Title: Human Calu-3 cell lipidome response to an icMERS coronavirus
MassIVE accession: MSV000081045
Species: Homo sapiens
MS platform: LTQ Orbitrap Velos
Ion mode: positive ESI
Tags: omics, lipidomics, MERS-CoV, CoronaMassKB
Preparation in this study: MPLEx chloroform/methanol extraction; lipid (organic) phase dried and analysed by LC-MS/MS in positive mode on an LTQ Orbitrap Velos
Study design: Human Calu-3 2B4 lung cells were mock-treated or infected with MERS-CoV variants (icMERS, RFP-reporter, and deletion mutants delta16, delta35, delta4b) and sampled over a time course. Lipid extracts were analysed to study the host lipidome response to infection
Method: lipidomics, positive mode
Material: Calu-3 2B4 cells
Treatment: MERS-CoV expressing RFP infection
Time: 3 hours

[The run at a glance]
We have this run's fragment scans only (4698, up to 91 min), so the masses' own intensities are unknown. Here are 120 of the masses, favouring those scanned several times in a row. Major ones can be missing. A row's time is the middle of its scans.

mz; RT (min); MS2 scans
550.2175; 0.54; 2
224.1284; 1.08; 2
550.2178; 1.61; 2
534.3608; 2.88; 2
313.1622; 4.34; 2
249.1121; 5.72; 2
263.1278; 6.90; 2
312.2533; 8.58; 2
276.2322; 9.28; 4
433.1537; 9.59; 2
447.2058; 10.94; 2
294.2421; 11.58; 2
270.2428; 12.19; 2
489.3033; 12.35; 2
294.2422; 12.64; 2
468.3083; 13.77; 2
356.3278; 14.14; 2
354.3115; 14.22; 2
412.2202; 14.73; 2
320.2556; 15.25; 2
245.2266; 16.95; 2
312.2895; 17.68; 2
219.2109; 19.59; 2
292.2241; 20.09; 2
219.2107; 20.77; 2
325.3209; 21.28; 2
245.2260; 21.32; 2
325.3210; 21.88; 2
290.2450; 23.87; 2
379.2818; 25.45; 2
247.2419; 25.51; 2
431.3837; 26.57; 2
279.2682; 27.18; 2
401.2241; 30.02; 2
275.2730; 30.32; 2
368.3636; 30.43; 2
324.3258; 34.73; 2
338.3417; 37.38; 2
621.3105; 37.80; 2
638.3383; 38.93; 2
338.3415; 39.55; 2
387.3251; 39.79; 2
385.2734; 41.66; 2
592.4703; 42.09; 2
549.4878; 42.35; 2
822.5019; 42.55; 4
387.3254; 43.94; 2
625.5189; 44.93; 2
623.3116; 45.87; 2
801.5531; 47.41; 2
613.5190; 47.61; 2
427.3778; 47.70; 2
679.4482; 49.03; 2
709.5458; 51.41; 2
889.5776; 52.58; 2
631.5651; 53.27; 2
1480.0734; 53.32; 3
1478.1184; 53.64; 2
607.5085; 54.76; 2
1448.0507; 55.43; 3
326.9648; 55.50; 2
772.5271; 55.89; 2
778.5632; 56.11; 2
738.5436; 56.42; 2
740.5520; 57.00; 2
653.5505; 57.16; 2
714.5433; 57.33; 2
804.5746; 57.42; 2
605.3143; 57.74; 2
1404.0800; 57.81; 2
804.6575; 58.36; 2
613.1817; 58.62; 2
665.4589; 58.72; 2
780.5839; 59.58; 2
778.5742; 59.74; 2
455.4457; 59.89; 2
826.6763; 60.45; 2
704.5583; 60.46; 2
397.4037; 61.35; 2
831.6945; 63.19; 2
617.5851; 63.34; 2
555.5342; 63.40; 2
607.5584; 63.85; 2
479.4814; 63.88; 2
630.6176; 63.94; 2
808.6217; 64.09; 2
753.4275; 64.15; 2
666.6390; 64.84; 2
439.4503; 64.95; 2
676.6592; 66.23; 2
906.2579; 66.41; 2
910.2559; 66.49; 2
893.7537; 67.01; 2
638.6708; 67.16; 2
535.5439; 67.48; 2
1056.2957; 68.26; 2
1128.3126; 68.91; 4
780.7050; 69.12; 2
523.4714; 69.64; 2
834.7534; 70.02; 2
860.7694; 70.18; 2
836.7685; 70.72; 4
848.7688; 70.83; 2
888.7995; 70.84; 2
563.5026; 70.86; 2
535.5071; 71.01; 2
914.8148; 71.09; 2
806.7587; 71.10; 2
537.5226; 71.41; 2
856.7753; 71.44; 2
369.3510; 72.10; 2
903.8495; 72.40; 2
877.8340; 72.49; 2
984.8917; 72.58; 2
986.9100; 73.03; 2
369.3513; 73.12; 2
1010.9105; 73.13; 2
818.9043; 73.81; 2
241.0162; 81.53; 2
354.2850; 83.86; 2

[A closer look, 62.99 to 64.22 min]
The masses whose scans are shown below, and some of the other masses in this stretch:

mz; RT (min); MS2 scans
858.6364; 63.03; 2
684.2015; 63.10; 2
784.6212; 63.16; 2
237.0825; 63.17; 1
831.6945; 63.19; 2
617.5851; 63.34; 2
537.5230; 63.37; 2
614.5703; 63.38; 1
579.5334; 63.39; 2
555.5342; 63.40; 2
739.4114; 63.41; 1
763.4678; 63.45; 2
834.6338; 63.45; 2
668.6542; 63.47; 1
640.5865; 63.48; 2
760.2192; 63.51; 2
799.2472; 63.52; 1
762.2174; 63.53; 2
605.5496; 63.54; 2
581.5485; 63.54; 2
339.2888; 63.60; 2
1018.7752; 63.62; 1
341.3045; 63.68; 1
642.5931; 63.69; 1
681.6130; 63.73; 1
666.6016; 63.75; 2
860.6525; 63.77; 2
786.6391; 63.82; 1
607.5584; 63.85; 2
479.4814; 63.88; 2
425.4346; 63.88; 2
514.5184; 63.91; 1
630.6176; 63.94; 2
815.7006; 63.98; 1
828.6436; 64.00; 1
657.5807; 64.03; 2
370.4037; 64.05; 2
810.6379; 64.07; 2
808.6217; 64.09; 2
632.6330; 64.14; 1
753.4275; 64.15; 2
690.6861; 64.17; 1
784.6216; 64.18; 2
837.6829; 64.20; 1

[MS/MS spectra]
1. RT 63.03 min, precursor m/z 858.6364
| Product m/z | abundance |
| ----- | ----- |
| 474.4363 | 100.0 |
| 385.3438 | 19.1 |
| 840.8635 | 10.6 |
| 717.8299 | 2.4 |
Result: Tentatively the lipid PE 46:6 (C51H90NO8P, [M+H-H2O]+). Estimated probability 0.53.

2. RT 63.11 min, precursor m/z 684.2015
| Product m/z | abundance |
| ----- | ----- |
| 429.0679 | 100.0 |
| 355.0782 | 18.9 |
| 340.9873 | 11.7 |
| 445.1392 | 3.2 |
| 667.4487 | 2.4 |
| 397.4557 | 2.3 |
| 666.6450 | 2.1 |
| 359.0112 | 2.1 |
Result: Likely siloxane background ion. This scan alone may not settle the call. Estimated probability 0.93.

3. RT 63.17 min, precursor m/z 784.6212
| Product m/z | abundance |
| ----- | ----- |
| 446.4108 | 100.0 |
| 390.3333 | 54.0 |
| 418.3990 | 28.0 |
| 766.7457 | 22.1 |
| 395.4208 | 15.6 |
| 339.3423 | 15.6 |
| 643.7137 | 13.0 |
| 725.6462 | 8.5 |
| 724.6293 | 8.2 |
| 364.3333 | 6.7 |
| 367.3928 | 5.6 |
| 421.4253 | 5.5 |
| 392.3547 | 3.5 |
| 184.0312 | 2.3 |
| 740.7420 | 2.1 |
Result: Ion formula C45H87NO7P+; adduct and structure open. This scan alone may not settle the call.

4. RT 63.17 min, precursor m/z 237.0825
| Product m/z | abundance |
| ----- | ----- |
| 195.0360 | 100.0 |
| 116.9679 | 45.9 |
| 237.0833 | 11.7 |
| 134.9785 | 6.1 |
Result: Likely inorganic or metal-containing ion. Estimated probability 0.93.

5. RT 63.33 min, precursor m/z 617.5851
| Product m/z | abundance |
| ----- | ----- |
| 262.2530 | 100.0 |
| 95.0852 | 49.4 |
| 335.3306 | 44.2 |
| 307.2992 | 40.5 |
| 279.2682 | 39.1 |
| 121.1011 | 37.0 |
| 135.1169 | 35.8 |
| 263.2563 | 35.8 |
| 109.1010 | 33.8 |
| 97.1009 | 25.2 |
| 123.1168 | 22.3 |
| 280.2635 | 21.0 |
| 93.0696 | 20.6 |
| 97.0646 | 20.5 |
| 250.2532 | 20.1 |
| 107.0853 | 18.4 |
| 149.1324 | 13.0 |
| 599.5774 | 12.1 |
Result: Tentative composition C41H77O3+. This scan alone may not settle the call. Estimated probability 0.69.
Annotated peaks:
- m/z 599.5774 C41H75O2+ (loss of H2O)
- m/z 335.3306 C23H43O+
- m/z 307.2992 C21H39O+
- m/z 279.2682 C19H35O+
- m/z 149.1324 C11H17+
- m/z 135.1169 C10H15+
- m/z 123.1168 C9H15+
- m/z 121.1011 C9H13+
- m/z 109.1010 C8H13+
- m/z 107.0853 C8H11+
- m/z 97.1009 C7H13+
- m/z 97.0646 C6H9O+
- m/z 95.0852 C7H11+
- m/z 93.0696 C7H9+

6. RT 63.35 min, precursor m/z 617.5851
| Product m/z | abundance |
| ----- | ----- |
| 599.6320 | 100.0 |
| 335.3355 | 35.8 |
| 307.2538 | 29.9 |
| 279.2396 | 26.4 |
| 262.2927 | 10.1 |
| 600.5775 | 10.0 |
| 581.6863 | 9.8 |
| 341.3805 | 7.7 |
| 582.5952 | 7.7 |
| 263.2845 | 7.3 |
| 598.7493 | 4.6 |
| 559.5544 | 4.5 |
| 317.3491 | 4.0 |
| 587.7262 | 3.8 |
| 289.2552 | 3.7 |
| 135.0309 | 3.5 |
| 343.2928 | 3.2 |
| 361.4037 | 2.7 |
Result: Tentative composition C41H77O3+. This scan alone may not settle the call. Much of the strong signal is not assigned to this ion.

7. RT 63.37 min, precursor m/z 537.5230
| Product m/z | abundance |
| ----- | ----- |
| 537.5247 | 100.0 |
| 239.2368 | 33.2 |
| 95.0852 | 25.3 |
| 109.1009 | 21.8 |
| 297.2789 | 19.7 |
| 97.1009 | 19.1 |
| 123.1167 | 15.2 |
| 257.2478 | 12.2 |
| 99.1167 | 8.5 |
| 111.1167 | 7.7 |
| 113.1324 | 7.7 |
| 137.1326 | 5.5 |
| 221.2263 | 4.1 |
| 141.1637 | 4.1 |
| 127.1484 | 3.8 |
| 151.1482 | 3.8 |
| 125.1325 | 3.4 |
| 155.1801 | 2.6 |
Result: Ranked ion formulas (unconfirmed): C35H69O3+, score 0.86. The first would be C35H68O3 as [M+H]+. Assuming C35H69O3+: assigned product ions: 297.2789 C19H37O2+, 257.2478 C16H33O2+, 239.2368 C16H31O+, 221.2263 C16H29+, 155.1801 C11H23+, 151.1482 C11H19+, 141.1637 C10H21+, 137.1326 C10H17+, 127.1484 C9H19+, 125.1325 C9H17+, 123.1167 C9H15+, 113.1324 C8H17+, 111.1167 C8H15+, 109.1009 C8H13+, 99.1167 C7H15+, 97.1009 C7H13+, 95.0852 C7H11+. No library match.

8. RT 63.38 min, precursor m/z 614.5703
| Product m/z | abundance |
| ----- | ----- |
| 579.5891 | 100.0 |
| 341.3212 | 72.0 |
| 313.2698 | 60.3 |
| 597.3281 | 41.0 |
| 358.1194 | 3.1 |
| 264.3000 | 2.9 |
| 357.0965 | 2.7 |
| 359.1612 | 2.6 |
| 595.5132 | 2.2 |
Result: Tentative composition C37H76NO5+. Much of the strong signal is not assigned to this ion.

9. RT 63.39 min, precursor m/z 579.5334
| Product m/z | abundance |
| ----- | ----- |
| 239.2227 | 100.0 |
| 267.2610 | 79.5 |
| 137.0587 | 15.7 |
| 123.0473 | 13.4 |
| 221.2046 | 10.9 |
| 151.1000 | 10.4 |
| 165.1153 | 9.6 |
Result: Ion formula C37H71O4+; adduct and structure open. This scan alone may not settle the call.

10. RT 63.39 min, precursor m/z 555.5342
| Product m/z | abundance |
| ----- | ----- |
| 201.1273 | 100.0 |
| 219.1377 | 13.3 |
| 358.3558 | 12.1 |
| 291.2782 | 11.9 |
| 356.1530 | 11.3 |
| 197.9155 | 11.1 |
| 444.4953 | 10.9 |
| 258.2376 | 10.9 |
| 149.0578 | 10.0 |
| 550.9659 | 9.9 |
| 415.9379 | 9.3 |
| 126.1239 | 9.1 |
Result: Tentative composition C35H71O4+. This scan alone may not settle the call.

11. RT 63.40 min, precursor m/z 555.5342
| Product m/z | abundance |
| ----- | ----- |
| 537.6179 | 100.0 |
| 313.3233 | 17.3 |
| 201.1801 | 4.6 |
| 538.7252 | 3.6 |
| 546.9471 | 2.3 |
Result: Likely inorganic or metal-containing ion. Estimated probability 0.80.

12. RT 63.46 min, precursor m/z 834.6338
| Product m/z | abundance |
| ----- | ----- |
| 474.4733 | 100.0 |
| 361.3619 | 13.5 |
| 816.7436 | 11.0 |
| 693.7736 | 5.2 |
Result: Ion formula C49H89NO7P+; adduct and structure open. This scan alone may not settle the call.

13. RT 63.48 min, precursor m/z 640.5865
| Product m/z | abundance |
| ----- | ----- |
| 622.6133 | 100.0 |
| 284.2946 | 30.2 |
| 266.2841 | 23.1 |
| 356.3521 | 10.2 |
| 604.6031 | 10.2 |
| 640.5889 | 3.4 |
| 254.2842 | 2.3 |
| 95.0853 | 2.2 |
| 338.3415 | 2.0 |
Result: Ion formula C39H78NO5+; adduct and structure open. Much of the strong signal is not assigned to this ion.

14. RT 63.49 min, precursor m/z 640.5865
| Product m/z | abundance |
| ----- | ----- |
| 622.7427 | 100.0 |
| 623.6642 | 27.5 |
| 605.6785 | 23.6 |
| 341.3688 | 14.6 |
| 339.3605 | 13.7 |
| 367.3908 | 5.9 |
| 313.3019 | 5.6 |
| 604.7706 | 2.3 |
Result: Tentative composition C39H78NO5+. Much of the strong signal is not assigned to this ion.

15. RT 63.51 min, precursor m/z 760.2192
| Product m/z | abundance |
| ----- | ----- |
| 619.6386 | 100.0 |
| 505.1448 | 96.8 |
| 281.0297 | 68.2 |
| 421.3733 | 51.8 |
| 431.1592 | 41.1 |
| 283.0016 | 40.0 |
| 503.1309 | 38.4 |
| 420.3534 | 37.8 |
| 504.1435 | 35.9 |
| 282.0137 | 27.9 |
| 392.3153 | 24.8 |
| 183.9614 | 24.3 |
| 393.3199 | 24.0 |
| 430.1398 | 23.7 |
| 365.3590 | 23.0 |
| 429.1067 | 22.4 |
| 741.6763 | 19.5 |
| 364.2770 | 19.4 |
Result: Likely siloxane background ion. This scan alone may not settle the call. Estimated probability 0.93.

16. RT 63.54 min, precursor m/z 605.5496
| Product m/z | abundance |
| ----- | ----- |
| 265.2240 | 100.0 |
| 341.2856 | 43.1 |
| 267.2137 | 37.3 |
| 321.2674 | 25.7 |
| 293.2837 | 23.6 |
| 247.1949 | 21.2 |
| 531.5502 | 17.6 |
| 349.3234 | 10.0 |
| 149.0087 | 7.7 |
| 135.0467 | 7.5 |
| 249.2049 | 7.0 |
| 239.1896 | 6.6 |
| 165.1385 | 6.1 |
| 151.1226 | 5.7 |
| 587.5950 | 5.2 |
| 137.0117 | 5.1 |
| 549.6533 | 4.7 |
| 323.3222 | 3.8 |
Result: Ion formula C39H73O4+; adduct and structure open. This scan alone may not settle the call.

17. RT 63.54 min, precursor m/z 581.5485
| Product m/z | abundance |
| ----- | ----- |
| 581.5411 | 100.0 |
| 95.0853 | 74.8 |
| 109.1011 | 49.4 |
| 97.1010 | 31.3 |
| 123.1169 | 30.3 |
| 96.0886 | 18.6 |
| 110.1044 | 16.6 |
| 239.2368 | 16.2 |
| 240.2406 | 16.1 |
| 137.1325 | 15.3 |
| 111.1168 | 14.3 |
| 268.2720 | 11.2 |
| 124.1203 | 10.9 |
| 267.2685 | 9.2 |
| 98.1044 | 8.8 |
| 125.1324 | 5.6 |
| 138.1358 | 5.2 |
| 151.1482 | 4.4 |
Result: Small ions: 151.1482 C11H19+, 137.1325 C10H17+, 125.1324 C9H17+, 123.1169 C9H15+, 111.1168 C8H15+, 109.1011 C8H13+, 97.1010 C7H13+, 95.0853 C7H11+. Ranked ion formulas (unconfirmed): C37H73O4+, score 0.27. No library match.

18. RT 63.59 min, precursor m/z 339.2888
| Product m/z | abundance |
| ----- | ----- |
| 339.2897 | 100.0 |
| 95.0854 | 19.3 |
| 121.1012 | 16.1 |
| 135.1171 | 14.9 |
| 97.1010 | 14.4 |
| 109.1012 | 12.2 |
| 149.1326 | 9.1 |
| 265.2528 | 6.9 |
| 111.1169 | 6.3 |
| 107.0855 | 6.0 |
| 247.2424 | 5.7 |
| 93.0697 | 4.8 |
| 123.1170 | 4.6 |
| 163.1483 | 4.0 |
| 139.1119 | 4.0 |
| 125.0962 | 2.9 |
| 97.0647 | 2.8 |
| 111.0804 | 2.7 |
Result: Likely formula C21H40O4 ([M+H-H2O]+, ion C21H39O3+). Estimated probability 0.84.
Annotated peaks:
- m/z 339.2897 C21H39O3+ precursor
- m/z 265.2528 C18H33O+ (loss of C3H6O2)
- m/z 247.2424 C18H31+ (loss of C3H8O3)
- m/z 163.1483 C12H19+
- m/z 149.1326 C11H17+
- m/z 139.1119 C9H15O+
- m/z 135.1171 C10H15+
- m/z 125.0962 C8H13O+
- m/z 123.1170 C9H15+
- m/z 121.1012 C9H13+
- m/z 111.1169 C8H15+
- m/z 111.0804 C7H11O+
- m/z 109.1012 C8H13+
- m/z 107.0855 C8H11+
- m/z 97.1010 C7H13+
- m/z 97.0647 C6H9O+
- m/z 95.0854 C7H11+
- m/z 93.0697 C7H9+

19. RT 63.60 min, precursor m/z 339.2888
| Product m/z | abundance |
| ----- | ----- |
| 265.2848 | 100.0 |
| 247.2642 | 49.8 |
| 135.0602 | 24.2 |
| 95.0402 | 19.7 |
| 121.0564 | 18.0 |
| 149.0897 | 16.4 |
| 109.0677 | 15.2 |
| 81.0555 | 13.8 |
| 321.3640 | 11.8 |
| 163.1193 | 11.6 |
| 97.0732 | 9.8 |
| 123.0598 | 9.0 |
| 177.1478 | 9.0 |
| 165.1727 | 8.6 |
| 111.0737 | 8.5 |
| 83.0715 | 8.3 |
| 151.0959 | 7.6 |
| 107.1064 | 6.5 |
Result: Ion formula C21H39O3+; adduct and structure open. This scan alone may not settle the call.

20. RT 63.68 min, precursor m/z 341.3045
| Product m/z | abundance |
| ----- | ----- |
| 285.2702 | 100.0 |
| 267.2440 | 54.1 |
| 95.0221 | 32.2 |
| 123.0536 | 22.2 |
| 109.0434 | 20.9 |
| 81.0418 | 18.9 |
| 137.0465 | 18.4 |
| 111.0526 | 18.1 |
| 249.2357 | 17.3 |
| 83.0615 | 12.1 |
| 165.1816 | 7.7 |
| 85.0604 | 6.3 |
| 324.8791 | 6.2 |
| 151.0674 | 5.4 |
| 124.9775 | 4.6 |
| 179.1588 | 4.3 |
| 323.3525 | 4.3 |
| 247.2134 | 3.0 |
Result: Tentative composition C21H41O3+. This scan alone may not settle the call.

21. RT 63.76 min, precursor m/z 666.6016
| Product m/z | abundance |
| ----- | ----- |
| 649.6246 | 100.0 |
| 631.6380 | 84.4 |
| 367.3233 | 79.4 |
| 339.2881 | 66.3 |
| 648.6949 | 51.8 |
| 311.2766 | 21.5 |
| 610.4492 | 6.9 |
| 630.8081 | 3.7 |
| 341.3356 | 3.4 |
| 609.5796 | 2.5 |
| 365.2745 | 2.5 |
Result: Ion formula C41H80NO5+; adduct and structure open. Much of the strong signal is not assigned to this ion.

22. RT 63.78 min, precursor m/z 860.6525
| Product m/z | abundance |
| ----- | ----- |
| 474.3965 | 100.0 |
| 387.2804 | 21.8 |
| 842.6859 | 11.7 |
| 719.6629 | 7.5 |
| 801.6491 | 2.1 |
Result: Ion formula C51H91NO7P+; adduct and structure open. This scan alone may not settle the call. Estimated probability 0.91.

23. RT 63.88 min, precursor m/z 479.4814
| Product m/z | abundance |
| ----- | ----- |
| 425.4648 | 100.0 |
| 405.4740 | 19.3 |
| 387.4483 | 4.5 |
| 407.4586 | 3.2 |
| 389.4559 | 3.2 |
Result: Tentative composition C32H63O2+. This scan alone may not settle the call. Much of the strong signal is not assigned to this ion.

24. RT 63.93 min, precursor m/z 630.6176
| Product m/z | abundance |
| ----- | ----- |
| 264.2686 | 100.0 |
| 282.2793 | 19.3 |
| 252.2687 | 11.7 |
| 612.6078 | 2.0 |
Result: Tentatively the lipid Cer 42:2;O2 (C42H81NO3, [M+H-H2O]+). Estimated probability 0.67.
Annotated peaks:
- m/z 282.2793 C18H36NO+
- m/z 264.2686 C18H34N+
- m/z 252.2687 C17H34N+

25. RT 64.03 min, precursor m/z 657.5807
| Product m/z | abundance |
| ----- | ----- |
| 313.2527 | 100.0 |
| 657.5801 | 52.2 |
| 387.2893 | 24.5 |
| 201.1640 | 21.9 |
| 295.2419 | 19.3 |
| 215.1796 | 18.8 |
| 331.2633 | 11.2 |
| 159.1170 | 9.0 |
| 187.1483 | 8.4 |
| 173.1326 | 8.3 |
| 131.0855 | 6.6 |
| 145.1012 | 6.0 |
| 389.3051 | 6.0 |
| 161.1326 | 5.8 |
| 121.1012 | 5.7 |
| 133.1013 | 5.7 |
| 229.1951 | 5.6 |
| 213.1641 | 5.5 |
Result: Ion formula C43H77O4+; adduct and structure open. Estimated probability 1.00. Likely class: Glycerolipids.
Annotated peaks:
- m/z 657.5801 C43H77O4+ precursor
- m/z 389.3051 C25H41O3+
- m/z 387.2893 C25H39O3+
- m/z 331.2633 C22H35O2+
- m/z 313.2527 C22H33O+
- m/z 295.2419 C22H31+
- m/z 229.1951 C17H25+
- m/z 215.1796 C16H23+
- m/z 213.1641 C16H21+
- m/z 201.1640 C15H21+
- m/z 187.1483 C14H19+
- m/z 173.1326 C13H17+
- m/z 161.1326 C12H17+
- m/z 159.1170 C12H15+
- m/z 145.1012 C11H13+
- m/z 133.1013 C10H13+
- m/z 131.0855 C10H11+
- m/z 121.1012 C9H13+

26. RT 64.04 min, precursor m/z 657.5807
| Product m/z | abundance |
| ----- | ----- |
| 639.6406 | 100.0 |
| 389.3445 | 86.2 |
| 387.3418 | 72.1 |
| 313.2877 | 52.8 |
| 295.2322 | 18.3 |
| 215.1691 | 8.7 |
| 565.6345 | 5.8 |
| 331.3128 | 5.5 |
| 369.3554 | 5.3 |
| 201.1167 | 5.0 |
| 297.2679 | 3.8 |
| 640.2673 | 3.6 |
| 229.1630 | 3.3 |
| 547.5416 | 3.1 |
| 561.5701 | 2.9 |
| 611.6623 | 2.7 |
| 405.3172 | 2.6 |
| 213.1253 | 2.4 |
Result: Ion formula C43H77O4+; adduct and structure open. This scan alone may not settle the call. Much of the strong signal is not assigned to this ion.

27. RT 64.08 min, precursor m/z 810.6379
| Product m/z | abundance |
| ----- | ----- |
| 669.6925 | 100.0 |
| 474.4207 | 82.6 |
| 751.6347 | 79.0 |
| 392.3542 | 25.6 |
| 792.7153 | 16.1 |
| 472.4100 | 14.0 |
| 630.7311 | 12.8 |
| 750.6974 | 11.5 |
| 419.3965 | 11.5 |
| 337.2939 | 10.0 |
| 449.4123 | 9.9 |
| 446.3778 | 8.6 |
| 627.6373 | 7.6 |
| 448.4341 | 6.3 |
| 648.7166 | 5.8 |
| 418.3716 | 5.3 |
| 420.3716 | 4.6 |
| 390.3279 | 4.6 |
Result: Tentative composition C47H89NO7P+. This ion alone may not settle the call.

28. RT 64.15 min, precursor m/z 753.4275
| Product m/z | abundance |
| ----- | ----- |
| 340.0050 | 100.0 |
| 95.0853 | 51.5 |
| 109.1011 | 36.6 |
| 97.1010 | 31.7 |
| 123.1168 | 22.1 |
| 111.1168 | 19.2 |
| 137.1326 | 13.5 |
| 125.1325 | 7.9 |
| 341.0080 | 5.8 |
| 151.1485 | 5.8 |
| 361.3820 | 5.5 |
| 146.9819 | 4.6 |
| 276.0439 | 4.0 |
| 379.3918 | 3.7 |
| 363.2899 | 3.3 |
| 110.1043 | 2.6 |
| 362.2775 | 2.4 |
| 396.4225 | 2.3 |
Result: Small ions: 151.1485 C11H19+, 137.1326 C10H17+, 125.1325 C9H17+, 123.1168 C9H15+, 111.1168 C8H15+, 109.1011 C8H13+, 97.1010 C7H13+, 95.0853 C7H11+. No formula scored well. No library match.

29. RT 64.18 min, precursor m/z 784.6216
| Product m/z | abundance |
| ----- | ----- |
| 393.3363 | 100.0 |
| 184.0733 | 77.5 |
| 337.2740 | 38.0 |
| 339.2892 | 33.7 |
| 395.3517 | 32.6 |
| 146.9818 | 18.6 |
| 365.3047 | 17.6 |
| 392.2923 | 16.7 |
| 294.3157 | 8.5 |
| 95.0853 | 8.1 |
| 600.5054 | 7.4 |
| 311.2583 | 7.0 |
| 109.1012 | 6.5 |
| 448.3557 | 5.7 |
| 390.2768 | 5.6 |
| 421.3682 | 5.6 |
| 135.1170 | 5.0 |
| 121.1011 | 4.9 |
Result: Ion formula C45H87NO7P+; adduct and structure open. Estimated probability 0.97. Likely class: Glycerophospholipids.
Annotated peaks:
- m/z 448.3557 C24H51NO4P+
- m/z 421.3682 C27H49O3+
- m/z 395.3517 C25H47O3+
- m/z 393.3363 C25H45O3+
- m/z 392.2923 C20H43NO4P+
- m/z 390.2768 C20H41NO4P+
- m/z 365.3047 C23H41O3+
- m/z 339.2892 C21H39O3+
- m/z 337.2740 C21H37O3+
- m/z 311.2583 C19H35O3+
- m/z 294.3157 C20H40N+
- m/z 184.0733 C5H15NO4P+
- m/z 135.1170 C10H15+
- m/z 121.1011 C9H13+
- m/z 109.1012 C8H13+
- m/z 95.0853 C7H11+

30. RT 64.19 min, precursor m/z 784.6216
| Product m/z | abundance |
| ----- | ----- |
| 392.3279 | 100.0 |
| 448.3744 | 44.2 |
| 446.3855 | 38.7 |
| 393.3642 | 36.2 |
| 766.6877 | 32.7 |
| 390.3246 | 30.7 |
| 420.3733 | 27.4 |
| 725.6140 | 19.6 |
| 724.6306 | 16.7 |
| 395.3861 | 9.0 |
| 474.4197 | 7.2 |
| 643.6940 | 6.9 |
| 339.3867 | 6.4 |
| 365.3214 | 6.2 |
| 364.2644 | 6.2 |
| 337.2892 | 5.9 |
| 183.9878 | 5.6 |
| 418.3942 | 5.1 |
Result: Likely the lipid PE 40:1 (C45H88NO8P, [M+H-H2O]+). Estimated probability 0.74.
Annotated peaks:
- m/z 392.3279 C21H47NO3P+
- m/z 365.3214 C27H41+
- m/z 364.2644 C25H34NO+
- m/z 337.2892 C25H37+

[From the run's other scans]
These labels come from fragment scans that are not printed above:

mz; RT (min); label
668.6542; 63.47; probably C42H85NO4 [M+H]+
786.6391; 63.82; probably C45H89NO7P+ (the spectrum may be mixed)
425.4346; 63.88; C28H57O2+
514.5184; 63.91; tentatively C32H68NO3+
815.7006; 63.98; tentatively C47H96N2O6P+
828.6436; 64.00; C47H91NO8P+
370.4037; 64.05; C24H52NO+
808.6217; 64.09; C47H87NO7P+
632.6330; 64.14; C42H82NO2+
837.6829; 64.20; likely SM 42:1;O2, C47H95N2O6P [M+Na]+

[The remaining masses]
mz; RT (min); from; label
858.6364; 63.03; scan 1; tentatively PE 46:6, C51H90NO8P [M+H-H2O]+
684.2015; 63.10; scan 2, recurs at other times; probably a siloxane background ion (perhaps background, or a peak's tail)
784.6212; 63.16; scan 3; probably C45H87NO7P+
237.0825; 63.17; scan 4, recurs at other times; probably an inorganic or metal-containing ion (perhaps background, or a peak's tail)
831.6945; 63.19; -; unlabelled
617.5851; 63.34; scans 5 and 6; tentatively C41H77O3+
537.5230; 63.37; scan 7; unlabelled
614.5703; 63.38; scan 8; tentatively C37H76NO5+ (the spectrum may be mixed)
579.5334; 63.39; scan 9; probably C37H71O4+
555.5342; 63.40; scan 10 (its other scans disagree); tentatively C35H71O4+
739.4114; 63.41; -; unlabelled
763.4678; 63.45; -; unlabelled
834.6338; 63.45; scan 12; probably C49H89NO7P+
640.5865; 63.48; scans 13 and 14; probably C39H78NO5+ (the spectrum may be mixed)
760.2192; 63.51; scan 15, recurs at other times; probably a siloxane background ion (perhaps background, or a peak's tail)
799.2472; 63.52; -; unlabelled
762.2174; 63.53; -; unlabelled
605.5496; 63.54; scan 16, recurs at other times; probably C39H73O4+ (perhaps background, or a peak's tail)
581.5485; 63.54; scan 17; unlabelled
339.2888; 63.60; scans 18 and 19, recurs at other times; probably C21H40O4 [M+H-H2O]+ (perhaps background, or a peak's tail)
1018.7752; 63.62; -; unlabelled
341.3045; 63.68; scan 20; tentatively C21H41O3+
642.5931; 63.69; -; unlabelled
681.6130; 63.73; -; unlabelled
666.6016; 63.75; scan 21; probably C41H80NO5+ (the spectrum may be mixed)
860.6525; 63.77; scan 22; probably C51H91NO7P+
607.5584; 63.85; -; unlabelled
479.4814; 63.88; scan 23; tentatively C32H63O2+ (the spectrum may be mixed)
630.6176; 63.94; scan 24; tentatively Cer 42:2;O2, C42H81NO3 [M+H-H2O]+
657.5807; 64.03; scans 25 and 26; C43H77O4+
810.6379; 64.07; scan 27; tentatively C47H89NO7P+
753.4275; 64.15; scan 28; unlabelled
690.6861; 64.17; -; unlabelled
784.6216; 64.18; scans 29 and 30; likely PE 40:1, C45H88NO8P [M+H-H2O]+